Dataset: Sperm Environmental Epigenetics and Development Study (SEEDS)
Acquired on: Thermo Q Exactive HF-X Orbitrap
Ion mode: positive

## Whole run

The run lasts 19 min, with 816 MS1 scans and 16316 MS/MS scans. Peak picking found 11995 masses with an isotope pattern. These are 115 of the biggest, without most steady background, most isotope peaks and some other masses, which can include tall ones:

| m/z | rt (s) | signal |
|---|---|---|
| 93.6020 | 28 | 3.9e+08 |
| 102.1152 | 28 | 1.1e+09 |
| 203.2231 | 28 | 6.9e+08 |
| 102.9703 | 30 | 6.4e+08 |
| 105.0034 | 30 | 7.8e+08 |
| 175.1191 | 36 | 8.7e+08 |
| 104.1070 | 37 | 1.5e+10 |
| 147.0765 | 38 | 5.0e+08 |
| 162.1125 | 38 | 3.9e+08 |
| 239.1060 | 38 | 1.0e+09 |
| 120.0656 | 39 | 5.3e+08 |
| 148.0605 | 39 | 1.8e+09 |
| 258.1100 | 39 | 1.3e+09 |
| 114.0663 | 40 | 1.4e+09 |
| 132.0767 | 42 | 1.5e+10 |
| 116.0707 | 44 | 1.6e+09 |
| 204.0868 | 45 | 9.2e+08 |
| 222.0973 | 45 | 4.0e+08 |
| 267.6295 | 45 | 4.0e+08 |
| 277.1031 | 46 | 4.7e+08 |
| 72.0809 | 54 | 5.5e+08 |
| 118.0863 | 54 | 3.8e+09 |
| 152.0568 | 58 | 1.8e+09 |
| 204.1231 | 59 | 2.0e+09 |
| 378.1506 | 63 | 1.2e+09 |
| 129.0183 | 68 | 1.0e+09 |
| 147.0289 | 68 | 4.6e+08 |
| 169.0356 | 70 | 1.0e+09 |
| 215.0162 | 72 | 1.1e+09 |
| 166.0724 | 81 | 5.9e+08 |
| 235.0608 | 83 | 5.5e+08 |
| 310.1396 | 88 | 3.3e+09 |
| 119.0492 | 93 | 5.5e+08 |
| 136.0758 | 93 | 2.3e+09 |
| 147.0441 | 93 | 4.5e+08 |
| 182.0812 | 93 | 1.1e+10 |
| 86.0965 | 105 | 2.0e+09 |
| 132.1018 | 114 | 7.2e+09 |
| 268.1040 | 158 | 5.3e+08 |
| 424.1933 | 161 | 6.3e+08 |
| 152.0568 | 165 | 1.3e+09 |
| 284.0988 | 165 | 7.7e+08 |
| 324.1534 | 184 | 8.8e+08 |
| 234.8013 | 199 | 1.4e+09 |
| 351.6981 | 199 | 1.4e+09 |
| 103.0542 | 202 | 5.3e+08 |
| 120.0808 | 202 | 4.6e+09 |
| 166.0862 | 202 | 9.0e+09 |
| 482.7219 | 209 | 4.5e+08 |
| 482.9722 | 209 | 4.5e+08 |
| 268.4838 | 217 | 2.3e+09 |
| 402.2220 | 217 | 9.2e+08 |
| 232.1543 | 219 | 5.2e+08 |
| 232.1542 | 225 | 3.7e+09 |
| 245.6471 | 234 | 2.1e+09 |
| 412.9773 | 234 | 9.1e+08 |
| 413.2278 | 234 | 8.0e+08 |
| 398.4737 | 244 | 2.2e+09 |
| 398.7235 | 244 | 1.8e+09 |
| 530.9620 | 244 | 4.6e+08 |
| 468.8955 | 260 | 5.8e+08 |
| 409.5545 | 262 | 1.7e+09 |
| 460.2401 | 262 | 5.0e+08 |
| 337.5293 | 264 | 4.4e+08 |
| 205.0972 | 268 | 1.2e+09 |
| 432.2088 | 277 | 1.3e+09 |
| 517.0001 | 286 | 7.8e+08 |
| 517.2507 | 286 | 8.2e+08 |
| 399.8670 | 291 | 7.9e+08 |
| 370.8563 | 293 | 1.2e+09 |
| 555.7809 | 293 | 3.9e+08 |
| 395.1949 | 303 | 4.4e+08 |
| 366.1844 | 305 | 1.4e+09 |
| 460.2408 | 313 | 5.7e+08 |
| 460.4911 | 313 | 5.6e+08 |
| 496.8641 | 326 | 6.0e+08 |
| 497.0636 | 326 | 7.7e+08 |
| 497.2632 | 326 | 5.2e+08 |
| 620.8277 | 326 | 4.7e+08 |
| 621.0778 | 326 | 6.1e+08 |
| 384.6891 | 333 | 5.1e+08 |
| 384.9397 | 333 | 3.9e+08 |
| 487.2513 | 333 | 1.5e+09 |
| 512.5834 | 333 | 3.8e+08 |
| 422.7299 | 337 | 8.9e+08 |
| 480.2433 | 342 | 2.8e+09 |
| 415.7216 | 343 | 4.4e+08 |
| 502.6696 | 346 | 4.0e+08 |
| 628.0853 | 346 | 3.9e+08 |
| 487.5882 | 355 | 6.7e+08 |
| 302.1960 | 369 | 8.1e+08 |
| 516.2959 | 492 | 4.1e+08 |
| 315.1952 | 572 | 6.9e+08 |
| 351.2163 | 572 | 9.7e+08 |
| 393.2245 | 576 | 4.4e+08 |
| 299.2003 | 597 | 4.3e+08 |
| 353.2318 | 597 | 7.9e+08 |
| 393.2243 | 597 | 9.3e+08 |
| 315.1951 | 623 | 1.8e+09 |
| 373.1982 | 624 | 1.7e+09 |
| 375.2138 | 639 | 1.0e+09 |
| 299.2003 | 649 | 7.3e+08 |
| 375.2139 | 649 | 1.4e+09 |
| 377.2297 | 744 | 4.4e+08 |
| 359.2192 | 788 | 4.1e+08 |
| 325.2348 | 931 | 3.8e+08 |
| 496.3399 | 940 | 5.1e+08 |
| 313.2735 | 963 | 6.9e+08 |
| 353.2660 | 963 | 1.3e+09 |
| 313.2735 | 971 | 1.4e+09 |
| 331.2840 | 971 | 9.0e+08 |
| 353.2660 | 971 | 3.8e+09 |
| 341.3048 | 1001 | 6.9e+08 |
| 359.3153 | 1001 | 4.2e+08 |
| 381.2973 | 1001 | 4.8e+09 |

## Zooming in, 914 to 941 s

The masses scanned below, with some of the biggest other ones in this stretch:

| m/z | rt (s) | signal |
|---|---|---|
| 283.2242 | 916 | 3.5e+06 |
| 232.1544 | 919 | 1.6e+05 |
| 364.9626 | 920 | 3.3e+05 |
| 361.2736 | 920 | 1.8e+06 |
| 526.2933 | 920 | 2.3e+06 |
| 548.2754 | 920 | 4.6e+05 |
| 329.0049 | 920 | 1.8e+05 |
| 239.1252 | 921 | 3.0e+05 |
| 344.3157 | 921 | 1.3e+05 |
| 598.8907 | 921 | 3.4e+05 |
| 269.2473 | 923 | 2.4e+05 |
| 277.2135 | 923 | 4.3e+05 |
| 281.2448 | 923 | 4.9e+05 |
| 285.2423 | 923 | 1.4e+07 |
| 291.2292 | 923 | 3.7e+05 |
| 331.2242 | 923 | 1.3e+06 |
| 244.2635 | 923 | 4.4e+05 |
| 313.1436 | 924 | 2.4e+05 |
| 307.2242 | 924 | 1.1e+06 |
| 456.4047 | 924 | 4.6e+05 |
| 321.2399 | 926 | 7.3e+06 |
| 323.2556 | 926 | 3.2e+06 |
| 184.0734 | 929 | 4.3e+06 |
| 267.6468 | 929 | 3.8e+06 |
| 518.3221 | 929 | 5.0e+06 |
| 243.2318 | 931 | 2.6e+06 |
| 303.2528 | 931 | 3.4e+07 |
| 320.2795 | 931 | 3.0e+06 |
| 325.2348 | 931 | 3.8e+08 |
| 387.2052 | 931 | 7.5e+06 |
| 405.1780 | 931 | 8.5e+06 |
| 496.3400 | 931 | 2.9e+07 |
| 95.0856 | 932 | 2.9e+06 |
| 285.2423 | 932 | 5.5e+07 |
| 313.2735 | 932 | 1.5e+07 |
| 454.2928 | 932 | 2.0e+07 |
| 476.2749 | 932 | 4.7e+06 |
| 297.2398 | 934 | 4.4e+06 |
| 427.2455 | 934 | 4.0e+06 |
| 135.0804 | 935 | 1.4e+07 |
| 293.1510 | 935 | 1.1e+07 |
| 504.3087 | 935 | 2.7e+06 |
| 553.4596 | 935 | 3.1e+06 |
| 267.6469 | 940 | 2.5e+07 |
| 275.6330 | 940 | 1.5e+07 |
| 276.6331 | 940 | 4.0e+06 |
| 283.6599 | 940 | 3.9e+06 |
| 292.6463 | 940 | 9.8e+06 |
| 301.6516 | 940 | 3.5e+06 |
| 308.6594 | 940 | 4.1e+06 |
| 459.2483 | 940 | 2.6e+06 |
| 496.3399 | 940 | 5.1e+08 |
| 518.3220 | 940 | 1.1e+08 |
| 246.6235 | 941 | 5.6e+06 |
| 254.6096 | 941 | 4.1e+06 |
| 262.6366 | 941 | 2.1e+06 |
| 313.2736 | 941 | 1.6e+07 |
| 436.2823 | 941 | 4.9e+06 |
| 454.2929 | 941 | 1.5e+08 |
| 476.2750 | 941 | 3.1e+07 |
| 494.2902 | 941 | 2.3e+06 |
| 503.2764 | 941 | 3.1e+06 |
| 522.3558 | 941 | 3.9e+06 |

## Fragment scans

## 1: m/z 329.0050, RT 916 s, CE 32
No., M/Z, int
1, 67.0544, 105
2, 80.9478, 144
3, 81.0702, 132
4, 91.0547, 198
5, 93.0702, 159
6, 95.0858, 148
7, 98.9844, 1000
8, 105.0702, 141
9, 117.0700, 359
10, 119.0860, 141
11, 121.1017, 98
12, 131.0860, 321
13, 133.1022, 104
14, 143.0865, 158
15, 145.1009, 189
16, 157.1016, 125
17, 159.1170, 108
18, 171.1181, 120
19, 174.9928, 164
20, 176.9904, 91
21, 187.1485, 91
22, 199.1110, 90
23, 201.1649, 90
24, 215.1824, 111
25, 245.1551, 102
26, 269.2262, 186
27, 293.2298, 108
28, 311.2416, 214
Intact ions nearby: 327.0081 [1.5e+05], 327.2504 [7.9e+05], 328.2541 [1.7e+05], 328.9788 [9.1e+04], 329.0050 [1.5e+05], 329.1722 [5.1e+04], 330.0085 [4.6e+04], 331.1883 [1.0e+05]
Tentative composition C9H19Cl3O4P+. What was isolated is the M+2 isotope of that ion.

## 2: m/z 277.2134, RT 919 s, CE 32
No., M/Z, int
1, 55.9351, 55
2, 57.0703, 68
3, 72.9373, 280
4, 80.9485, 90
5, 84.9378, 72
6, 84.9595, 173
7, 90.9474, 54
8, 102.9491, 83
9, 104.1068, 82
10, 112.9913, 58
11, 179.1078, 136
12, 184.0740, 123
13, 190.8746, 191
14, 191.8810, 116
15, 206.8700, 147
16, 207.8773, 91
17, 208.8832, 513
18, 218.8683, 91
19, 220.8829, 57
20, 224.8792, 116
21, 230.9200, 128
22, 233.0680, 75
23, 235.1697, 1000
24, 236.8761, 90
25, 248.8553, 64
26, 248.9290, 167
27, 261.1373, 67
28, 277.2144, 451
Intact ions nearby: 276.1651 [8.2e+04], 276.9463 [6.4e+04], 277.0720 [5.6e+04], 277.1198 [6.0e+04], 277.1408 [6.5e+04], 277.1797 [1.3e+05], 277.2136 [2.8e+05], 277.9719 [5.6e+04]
Tentative composition C18H29O2+. The spectrum may be mixed.

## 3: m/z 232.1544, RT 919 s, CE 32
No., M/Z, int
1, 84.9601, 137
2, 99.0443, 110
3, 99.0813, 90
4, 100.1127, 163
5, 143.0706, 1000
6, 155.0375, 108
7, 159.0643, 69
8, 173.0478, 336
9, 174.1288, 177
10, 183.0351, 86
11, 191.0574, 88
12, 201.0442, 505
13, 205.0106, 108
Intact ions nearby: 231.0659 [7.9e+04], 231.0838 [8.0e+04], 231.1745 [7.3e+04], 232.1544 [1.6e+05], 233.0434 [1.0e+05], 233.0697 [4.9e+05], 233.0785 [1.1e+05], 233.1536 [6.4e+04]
Neutral losses: C5H8O4 to 100.1127. Small ions: 143.0706 C7H11O3+, 100.1127 C6H14N+, 99.0443 C5H7O2+. Formula: undetermined. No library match.

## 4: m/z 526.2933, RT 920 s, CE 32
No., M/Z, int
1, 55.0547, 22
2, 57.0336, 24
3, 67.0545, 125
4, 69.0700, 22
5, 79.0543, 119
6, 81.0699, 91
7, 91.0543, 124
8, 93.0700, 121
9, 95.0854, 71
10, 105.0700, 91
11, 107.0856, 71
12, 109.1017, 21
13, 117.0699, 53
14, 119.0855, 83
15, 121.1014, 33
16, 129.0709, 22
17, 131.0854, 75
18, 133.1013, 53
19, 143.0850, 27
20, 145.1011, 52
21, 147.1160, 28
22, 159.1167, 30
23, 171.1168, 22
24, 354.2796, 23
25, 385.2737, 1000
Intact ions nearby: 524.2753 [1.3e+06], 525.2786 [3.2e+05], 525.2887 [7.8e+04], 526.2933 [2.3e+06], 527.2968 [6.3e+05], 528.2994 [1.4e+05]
Level 3: LPE 22:6 | C27H44NO7P | [M+H]+.
Fragment ions:
385.2737 = C25H37O3+
145.1011 = C11H13+
133.1013 = C10H13+
131.0854 = C10H11+
119.0855 = C9H11+
117.0699 = C9H9+
107.0856 = C8H11+
105.0700 = C8H9+
95.0854 = C7H11+
93.0700 = C7H9+
91.0543 = C7H7+
81.0699 = C6H9+
79.0543 = C6H7+
67.0545 = C5H7+

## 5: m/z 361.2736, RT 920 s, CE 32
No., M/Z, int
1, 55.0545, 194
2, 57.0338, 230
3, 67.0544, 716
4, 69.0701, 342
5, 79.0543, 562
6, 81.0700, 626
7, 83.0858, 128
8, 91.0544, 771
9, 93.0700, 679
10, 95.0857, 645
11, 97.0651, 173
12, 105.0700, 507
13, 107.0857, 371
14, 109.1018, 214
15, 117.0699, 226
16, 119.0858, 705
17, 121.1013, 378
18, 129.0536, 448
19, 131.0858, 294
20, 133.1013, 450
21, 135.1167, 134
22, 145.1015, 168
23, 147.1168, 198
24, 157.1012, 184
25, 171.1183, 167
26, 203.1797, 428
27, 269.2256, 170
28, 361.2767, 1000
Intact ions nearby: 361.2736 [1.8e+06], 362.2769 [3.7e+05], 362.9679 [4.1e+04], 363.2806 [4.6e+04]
[M+H]+ of *OCC1CO1 with * = one 20:4 acyl chain, C23H36O3; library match, given at the level the spectrum supports.
Fragment ions:
361.2767 = C23H37O3+ (precursor)
203.1797 = C15H23+
157.1012 = C12H13+
147.1168 = C11H15+
145.1015 = C11H13+
135.1167 = C10H15+
133.1013 = C10H13+
131.0858 = C10H11+
121.1013 = C9H13+
119.0858 = C9H11+
117.0699 = C9H9+
109.1018 = C8H13+
107.0857 = C8H11+
105.0700 = C8H9+
97.0651 = C6H9O+
95.0857 = C7H11+
93.0700 = C7H9+
91.0544 = C7H7+
83.0858 = C6H11+
81.0700 = C6H9+
79.0543 = C6H7+

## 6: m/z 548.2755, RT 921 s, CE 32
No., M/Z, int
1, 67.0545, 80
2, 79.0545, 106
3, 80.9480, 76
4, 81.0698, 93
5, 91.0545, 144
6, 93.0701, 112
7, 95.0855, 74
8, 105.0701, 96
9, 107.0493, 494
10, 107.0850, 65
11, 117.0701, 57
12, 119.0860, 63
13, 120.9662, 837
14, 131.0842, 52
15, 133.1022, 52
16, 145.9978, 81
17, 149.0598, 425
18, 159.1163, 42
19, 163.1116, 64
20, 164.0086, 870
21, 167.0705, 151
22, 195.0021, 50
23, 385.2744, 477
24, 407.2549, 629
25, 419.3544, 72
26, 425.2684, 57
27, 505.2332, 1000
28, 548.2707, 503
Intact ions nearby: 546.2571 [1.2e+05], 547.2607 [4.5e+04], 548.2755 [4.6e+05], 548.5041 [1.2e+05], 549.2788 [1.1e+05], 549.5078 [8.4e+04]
Comes out with scan 4, and together they fit one molecule, C27H44NO7P, as [M+H]+ there and [M+Na]+ here. From this scan alone: Small ions: 167.0705 C9H11O3+, 163.1116 C11H15O+, 119.0860 C9H11+, 117.0701 C9H9+, 107.0850 C8H11+, 107.0493 C7H7O+, 105.0701 C8H9+, 95.0855 C7H11+, 93.0701 C7H9+, 91.0545 C7H7+, 81.0698 C6H9+, 79.0545 C6H7+, 67.0545 C5H7+. Formula: undetermined. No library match.

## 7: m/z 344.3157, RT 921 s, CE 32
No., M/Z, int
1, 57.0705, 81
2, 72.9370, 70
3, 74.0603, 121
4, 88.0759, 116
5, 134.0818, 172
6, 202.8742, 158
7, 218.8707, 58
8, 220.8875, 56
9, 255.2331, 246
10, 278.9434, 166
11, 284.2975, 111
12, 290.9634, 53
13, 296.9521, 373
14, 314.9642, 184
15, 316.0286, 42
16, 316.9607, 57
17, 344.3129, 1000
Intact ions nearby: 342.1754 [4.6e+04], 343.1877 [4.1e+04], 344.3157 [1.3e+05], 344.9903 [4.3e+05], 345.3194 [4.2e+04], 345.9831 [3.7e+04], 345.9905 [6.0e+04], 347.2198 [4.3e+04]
Small ions: 134.0818 C5H12NO3+, 88.0759 C4H10NO+, 74.0603 C3H8NO+, 57.0705 C4H9+. Formula: undetermined. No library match. The spectrum may be mixed.

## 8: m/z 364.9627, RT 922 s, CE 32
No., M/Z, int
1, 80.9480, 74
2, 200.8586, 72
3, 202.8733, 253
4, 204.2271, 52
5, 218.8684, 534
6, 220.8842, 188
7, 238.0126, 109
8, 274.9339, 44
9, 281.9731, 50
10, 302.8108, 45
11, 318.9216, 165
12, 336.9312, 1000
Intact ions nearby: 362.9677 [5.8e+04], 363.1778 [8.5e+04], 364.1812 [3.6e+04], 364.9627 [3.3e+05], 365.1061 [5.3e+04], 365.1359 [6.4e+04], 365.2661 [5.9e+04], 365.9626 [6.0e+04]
Likely inorganic or metal-containing ion. Estimated probability 0.80.

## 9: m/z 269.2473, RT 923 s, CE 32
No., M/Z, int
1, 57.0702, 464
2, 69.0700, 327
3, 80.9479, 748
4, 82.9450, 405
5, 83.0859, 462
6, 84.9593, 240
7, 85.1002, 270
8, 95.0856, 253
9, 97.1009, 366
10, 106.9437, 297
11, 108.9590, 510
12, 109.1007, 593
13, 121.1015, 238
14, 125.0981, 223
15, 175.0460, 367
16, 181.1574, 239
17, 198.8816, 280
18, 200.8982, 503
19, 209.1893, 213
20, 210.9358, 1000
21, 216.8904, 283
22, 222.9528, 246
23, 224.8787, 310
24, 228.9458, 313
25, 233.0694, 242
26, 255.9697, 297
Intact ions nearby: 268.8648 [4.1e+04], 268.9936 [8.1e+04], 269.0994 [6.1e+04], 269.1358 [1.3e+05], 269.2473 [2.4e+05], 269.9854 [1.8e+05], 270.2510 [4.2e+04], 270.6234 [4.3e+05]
C17H33O2+; most likely C17H32O2 as [M+H]+. No structure assigned. Much of the strong signal is not assigned to this ion. The spectrum may be mixed.

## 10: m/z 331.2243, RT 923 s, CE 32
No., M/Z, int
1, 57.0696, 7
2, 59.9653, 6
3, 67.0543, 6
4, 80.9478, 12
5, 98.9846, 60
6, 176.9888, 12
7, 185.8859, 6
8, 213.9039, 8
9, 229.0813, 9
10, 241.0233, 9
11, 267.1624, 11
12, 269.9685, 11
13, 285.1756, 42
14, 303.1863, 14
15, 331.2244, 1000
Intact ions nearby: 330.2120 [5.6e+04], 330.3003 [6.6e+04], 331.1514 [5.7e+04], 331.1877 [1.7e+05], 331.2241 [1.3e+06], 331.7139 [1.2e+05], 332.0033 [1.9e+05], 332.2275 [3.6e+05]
Tentative composition C19H32NaO3+. Another ion of the same compound would help confirm this.

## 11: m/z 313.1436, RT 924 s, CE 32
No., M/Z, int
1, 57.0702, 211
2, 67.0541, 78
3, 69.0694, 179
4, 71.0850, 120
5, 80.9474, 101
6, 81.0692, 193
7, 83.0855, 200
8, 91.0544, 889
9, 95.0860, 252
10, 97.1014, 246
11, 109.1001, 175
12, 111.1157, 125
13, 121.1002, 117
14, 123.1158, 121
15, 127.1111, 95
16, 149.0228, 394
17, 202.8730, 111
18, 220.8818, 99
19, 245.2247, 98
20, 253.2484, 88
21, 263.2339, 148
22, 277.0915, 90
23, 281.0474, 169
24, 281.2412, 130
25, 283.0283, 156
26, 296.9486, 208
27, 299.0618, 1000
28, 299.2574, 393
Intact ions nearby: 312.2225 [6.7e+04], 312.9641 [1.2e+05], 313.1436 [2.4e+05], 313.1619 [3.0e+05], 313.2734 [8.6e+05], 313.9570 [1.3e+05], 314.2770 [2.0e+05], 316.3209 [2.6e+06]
Small ions: 97.1014 C7H13+, 95.0860 C7H11+, 91.0544 C7H7+, 83.0855 C6H11+, 71.0850 C5H11+, 69.0694 C5H9+, 67.0541 C5H7+, 57.0702 C4H9+. Formula: undetermined. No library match. The spectrum may be mixed.

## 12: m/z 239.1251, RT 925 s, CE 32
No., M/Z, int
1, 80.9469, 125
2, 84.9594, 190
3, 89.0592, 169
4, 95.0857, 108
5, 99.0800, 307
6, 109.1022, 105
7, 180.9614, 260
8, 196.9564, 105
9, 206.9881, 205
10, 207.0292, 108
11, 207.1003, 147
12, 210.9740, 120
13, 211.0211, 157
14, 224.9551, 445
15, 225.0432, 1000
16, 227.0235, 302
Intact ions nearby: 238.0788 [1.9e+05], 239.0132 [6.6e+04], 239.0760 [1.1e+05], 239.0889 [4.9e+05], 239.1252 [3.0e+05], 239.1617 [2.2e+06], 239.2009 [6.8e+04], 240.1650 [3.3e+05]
Likely metal adduct ion. Estimated probability 0.93. The spectrum may be mixed.

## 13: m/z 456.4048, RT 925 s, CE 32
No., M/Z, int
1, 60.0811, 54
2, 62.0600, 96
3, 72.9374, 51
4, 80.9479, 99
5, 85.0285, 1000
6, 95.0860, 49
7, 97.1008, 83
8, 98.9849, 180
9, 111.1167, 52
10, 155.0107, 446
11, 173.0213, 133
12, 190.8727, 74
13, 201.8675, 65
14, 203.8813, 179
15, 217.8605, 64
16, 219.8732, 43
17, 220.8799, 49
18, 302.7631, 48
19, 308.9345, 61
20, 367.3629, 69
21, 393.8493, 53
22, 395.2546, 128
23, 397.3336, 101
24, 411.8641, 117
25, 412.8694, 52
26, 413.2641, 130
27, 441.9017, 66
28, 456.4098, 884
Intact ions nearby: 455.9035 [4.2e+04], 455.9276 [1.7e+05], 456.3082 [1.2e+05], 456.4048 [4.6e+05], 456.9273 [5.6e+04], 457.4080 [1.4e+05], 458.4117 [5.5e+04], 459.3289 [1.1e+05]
Level 3: CAR 20:0 | C27H53NO4 | [M+H]+.
Fragment ions:
456.4098 = C27H54NO4+ (precursor)
111.1167 = C8H15+
97.1008 = C7H13+
95.0860 = C7H11+
85.0285 = C4H5O2+
62.0600 = C2H8NO+
60.0811 = C3H10N+

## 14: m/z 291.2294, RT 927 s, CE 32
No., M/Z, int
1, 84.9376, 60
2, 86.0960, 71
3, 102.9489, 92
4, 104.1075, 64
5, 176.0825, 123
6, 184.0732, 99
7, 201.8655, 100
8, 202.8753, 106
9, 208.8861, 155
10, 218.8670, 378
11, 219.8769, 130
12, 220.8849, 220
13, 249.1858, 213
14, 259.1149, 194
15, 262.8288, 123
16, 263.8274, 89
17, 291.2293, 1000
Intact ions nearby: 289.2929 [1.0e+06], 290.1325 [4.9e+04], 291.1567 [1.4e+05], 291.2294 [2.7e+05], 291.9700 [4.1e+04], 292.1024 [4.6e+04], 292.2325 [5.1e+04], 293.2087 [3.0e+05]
Small ions: 104.1075 C5H14NO+, 86.0960 C5H12N+. Formula: undetermined. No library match.

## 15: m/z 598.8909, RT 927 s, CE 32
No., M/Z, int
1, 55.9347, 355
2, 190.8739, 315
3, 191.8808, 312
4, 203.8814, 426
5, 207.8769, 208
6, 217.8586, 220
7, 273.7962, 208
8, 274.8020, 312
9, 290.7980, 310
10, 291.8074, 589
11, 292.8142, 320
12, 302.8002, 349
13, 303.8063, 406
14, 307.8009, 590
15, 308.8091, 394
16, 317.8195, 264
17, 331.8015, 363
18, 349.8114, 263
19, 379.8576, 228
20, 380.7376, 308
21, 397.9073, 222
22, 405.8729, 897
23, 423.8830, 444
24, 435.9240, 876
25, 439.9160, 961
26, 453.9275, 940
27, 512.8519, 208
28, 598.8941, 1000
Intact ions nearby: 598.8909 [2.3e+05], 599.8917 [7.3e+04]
Likely inorganic or metal-containing ion. Estimated probability 0.80.

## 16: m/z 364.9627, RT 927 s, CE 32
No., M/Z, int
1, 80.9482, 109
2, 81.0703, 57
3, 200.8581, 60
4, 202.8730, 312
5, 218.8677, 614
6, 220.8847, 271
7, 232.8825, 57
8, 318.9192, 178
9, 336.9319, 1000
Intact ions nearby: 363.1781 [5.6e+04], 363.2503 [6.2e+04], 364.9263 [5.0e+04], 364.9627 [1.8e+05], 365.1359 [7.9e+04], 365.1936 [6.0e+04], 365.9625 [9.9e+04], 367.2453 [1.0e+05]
Likely inorganic or metal-containing ion. Estimated probability 0.80. The spectrum may be mixed.

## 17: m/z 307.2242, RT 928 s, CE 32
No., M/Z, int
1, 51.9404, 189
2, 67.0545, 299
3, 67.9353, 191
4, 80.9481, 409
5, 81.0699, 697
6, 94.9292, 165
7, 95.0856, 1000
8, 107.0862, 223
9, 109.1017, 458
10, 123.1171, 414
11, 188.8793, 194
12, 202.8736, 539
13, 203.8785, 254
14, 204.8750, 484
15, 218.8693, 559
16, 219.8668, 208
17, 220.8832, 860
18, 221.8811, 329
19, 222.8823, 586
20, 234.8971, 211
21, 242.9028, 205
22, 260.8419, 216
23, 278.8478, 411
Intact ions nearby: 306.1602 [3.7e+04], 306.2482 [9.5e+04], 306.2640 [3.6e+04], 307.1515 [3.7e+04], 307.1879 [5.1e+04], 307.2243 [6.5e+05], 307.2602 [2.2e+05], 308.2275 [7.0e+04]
Small ions: 123.1171 C9H15+, 109.1017 C8H13+, 107.0862 C8H11+, 95.0856 C7H11+, 81.0699 C6H9+, 67.0545 C5H7+. Formula: undetermined. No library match.

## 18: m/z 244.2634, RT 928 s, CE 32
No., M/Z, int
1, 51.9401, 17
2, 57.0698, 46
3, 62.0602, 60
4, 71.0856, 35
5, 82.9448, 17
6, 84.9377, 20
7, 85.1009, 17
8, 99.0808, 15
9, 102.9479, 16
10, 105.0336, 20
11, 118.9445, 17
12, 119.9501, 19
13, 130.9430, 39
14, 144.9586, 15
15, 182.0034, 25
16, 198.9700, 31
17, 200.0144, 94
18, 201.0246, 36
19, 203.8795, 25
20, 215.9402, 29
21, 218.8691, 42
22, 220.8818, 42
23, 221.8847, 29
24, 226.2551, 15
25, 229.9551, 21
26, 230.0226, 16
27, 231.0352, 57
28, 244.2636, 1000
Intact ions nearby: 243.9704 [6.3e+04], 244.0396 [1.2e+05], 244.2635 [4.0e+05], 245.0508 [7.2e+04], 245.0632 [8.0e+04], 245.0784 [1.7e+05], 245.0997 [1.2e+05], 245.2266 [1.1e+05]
C15H34NO+; most likely C15H33NO as [M+H]+. No structure assigned.

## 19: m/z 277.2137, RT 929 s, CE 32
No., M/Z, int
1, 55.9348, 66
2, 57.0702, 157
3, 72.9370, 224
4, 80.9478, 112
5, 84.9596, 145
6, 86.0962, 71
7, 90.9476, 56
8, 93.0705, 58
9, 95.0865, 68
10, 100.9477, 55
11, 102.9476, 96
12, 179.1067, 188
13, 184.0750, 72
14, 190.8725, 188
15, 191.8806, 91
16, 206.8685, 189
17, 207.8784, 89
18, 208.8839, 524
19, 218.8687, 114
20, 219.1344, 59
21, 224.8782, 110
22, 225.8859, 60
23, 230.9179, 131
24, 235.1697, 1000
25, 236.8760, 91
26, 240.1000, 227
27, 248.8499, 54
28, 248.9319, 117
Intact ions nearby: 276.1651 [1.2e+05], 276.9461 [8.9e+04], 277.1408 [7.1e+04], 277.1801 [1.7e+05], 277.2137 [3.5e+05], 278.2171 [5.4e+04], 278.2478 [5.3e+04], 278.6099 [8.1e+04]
Tentative composition C18H29O2+. The spectrum may be mixed.

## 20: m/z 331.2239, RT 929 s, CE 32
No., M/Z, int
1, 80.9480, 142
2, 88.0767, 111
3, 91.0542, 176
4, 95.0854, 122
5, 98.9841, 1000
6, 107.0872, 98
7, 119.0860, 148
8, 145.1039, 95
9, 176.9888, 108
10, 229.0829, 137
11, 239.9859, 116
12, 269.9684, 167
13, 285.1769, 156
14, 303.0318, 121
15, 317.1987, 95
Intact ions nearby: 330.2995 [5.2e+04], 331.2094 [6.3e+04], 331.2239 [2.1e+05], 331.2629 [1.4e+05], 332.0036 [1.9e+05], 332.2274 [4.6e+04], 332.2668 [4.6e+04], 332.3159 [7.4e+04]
Small ions: 119.0860 C9H11+, 95.0854 C7H11+, 91.0542 C7H7+. Formula: undetermined. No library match. The spectrum may be mixed.

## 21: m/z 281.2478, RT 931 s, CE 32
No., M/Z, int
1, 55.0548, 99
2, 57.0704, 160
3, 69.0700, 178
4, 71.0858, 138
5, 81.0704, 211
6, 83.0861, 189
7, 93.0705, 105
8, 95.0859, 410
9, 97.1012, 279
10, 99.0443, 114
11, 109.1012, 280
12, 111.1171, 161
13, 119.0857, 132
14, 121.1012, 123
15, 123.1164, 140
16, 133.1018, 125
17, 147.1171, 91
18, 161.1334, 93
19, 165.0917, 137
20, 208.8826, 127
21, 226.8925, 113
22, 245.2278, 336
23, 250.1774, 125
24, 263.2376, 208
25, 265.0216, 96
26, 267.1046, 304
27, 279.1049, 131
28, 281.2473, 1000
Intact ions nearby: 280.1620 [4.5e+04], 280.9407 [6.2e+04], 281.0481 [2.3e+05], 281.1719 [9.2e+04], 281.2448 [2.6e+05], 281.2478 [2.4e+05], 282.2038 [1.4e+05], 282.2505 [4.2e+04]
The ion is C18H33O2+. Estimated probability 1.00.
Fragment ions:
281.2473 = C18H33O2+ (precursor)
263.2376 = C18H31O+
147.1171 = C11H15+
133.1018 = C10H13+
123.1164 = C9H15+
121.1012 = C9H13+
119.0857 = C9H11+
111.1171 = C8H15+
109.1012 = C8H13+
99.0443 = C5H7O2+
97.1012 = C7H13+
95.0859 = C7H11+
93.0705 = C7H9+
83.0861 = C6H11+
81.0704 = C6H9+
71.0858 = C5H11+
69.0700 = C5H9+
57.0704 = C4H9+
55.0548 = C4H7+

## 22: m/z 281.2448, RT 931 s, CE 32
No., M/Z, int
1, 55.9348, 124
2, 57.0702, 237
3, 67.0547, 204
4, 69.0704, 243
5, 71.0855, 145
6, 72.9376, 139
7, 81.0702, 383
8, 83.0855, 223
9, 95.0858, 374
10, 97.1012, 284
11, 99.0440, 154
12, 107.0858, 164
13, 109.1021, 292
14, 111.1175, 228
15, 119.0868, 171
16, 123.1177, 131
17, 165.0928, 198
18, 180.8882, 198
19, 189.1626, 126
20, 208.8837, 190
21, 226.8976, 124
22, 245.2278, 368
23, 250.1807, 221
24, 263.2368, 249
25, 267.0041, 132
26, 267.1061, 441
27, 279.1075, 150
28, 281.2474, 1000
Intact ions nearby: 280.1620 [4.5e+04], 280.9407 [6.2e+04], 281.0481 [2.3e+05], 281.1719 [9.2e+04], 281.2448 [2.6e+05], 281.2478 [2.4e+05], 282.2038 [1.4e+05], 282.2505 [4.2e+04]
Small ions: 81.0702 C6H9+, 71.0855 C5H11+, 69.0704 C5H9+, 67.0547 C5H7+, 57.0702 C4H9+. Formula: undetermined. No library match. The spectrum may be mixed.

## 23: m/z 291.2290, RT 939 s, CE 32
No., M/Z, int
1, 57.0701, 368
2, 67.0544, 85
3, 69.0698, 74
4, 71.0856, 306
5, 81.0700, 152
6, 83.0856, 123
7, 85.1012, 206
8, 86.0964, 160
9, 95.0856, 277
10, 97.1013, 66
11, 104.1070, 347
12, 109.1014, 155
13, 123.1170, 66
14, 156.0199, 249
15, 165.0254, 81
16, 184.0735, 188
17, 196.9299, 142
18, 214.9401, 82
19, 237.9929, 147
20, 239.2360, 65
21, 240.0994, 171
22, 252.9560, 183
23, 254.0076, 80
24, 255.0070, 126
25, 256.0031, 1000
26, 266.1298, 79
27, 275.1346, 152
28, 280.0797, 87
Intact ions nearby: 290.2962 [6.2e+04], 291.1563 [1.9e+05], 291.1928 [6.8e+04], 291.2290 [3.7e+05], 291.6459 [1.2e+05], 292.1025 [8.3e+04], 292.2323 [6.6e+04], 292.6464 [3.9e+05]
Small ions: 123.1170 C9H15+, 109.1014 C8H13+, 104.1070 C5H14NO+, 97.1013 C7H13+, 95.0856 C7H11+, 86.0964 C5H12N+, 85.1012 C6H13+, 83.0856 C6H11+, 81.0700 C6H9+, 71.0856 C5H11+, 69.0698 C5H9+, 67.0544 C5H7+, 57.0701 C4H9+. Formula: undetermined. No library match. The spectrum may be mixed.

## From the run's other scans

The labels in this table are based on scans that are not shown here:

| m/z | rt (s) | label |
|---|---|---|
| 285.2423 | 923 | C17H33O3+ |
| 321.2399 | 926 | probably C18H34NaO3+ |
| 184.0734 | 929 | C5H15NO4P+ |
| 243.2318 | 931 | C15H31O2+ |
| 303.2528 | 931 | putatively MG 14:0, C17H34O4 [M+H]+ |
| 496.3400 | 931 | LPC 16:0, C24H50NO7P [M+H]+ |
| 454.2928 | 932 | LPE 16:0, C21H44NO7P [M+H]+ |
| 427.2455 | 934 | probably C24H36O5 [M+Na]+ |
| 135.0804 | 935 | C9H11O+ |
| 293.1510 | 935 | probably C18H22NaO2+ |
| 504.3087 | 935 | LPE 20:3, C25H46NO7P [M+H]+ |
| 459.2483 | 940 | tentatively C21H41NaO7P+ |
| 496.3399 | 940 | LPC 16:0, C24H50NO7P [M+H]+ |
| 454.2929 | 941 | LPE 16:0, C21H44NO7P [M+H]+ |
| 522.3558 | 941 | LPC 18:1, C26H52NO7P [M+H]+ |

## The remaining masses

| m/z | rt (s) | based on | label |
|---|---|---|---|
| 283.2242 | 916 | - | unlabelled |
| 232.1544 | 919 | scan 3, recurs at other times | unlabelled (perhaps background, or a peak's tail) |
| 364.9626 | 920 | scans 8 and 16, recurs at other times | probably an inorganic or metal-containing ion (perhaps background, or a peak's tail) |
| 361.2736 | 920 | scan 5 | probably C23H36O3 [M+H]+, usually a lab contaminant |
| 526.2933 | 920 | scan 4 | LPE 22:6, C27H44NO7P [M+H]+ |
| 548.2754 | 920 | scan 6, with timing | probably [M+Na]+ of the molecule that gives 526.2933 (LPE 22:6) |
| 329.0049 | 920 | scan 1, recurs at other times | perhaps an isotope peak of C9H19Cl3O4P+ (perhaps background, or a peak's tail) |
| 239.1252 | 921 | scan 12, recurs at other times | probably a metal adduct ion (perhaps background, or a peak's tail) |
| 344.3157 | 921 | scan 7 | unlabelled |
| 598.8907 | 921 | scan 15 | probably an inorganic or metal-containing ion |
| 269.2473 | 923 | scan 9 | probably C17H32O2 [M+H]+ (the spectrum may be mixed) |
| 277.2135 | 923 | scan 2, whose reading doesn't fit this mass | unlabelled |
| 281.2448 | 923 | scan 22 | unlabelled |
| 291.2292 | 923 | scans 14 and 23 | unlabelled |
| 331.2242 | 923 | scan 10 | tentatively C19H32NaO3+ |
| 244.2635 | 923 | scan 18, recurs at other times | probably C15H33NO [M+H]+ (perhaps background, or a peak's tail) |
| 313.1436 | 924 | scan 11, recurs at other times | unlabelled (perhaps background, or a peak's tail) |
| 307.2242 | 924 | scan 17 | unlabelled |
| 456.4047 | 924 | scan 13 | CAR 20:0, C27H53NO4 [M+H]+ |
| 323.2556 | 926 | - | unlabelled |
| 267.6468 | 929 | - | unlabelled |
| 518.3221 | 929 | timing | probably [M+Na]+ of the molecule that gives 496.3400 (LPC 16:0) |
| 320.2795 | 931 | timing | probably [M+NH4]+ of the molecule that gives 303.2528 (putatively MG 14:0) |
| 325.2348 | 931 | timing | probably [M+Na]+ of the molecule that gives 303.2528 (putatively MG 14:0) |
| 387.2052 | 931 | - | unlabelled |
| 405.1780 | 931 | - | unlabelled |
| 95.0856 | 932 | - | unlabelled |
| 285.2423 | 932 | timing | probably [M+H-H2O]+ of the molecule that gives 303.2528 (putatively MG 14:0) |
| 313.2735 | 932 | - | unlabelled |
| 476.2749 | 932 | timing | probably [M+Na]+ of the molecule that gives 454.2928 (LPE 16:0) |
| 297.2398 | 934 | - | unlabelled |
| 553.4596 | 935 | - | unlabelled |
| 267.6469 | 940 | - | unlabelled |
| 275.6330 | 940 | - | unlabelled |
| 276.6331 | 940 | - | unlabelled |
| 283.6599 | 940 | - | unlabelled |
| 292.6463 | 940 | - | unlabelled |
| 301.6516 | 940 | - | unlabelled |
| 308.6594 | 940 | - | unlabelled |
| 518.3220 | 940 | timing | probably [M+Na]+ of the molecule that gives 496.3399 (LPC 16:0) |
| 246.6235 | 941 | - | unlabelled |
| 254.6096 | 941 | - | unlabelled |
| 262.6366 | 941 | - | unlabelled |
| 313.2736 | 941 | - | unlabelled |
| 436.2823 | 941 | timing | probably [M+H-H2O]+ of the molecule that gives 454.2929 (LPE 16:0) |
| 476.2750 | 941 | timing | probably [M+Na]+ of the molecule that gives 454.2929 (LPE 16:0) |
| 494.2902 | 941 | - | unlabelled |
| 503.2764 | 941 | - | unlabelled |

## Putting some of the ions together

- At 920 s, 2 masses probably come from one molecule, LPE 22:6 (C27H44NO7P): 526.2933 [M+H]+ and 548.2754 [M+Na]+.
- At 931 s, 4 masses probably come from one molecule, putatively MG 14:0 (C17H34O4): 303.2528 [M+H]+, 325.2348 [M+Na]+, 320.2795 [M+NH4]+ and 285.2423 [M+H-H2O]+.
- At 931 s, 2 masses probably come from one molecule, LPC 16:0 (C24H50NO7P): 496.3400 [M+H]+ and 518.3221 [M+Na]+.
- At 932 s, 2 masses probably come from one molecule, LPE 16:0 (C21H44NO7P): 454.2928 [M+H]+ and 476.2749 [M+Na]+.
- At 940 s, 2 masses probably come from one molecule, LPC 16:0 (C24H50NO7P): 496.3399 [M+H]+ and 518.3220 [M+Na]+.
- At 941 s, 3 masses probably come from one molecule, LPE 16:0 (C21H44NO7P): 454.2929 [M+H]+, 476.2750 [M+Na]+ and 436.2823 [M+H-H2O]+.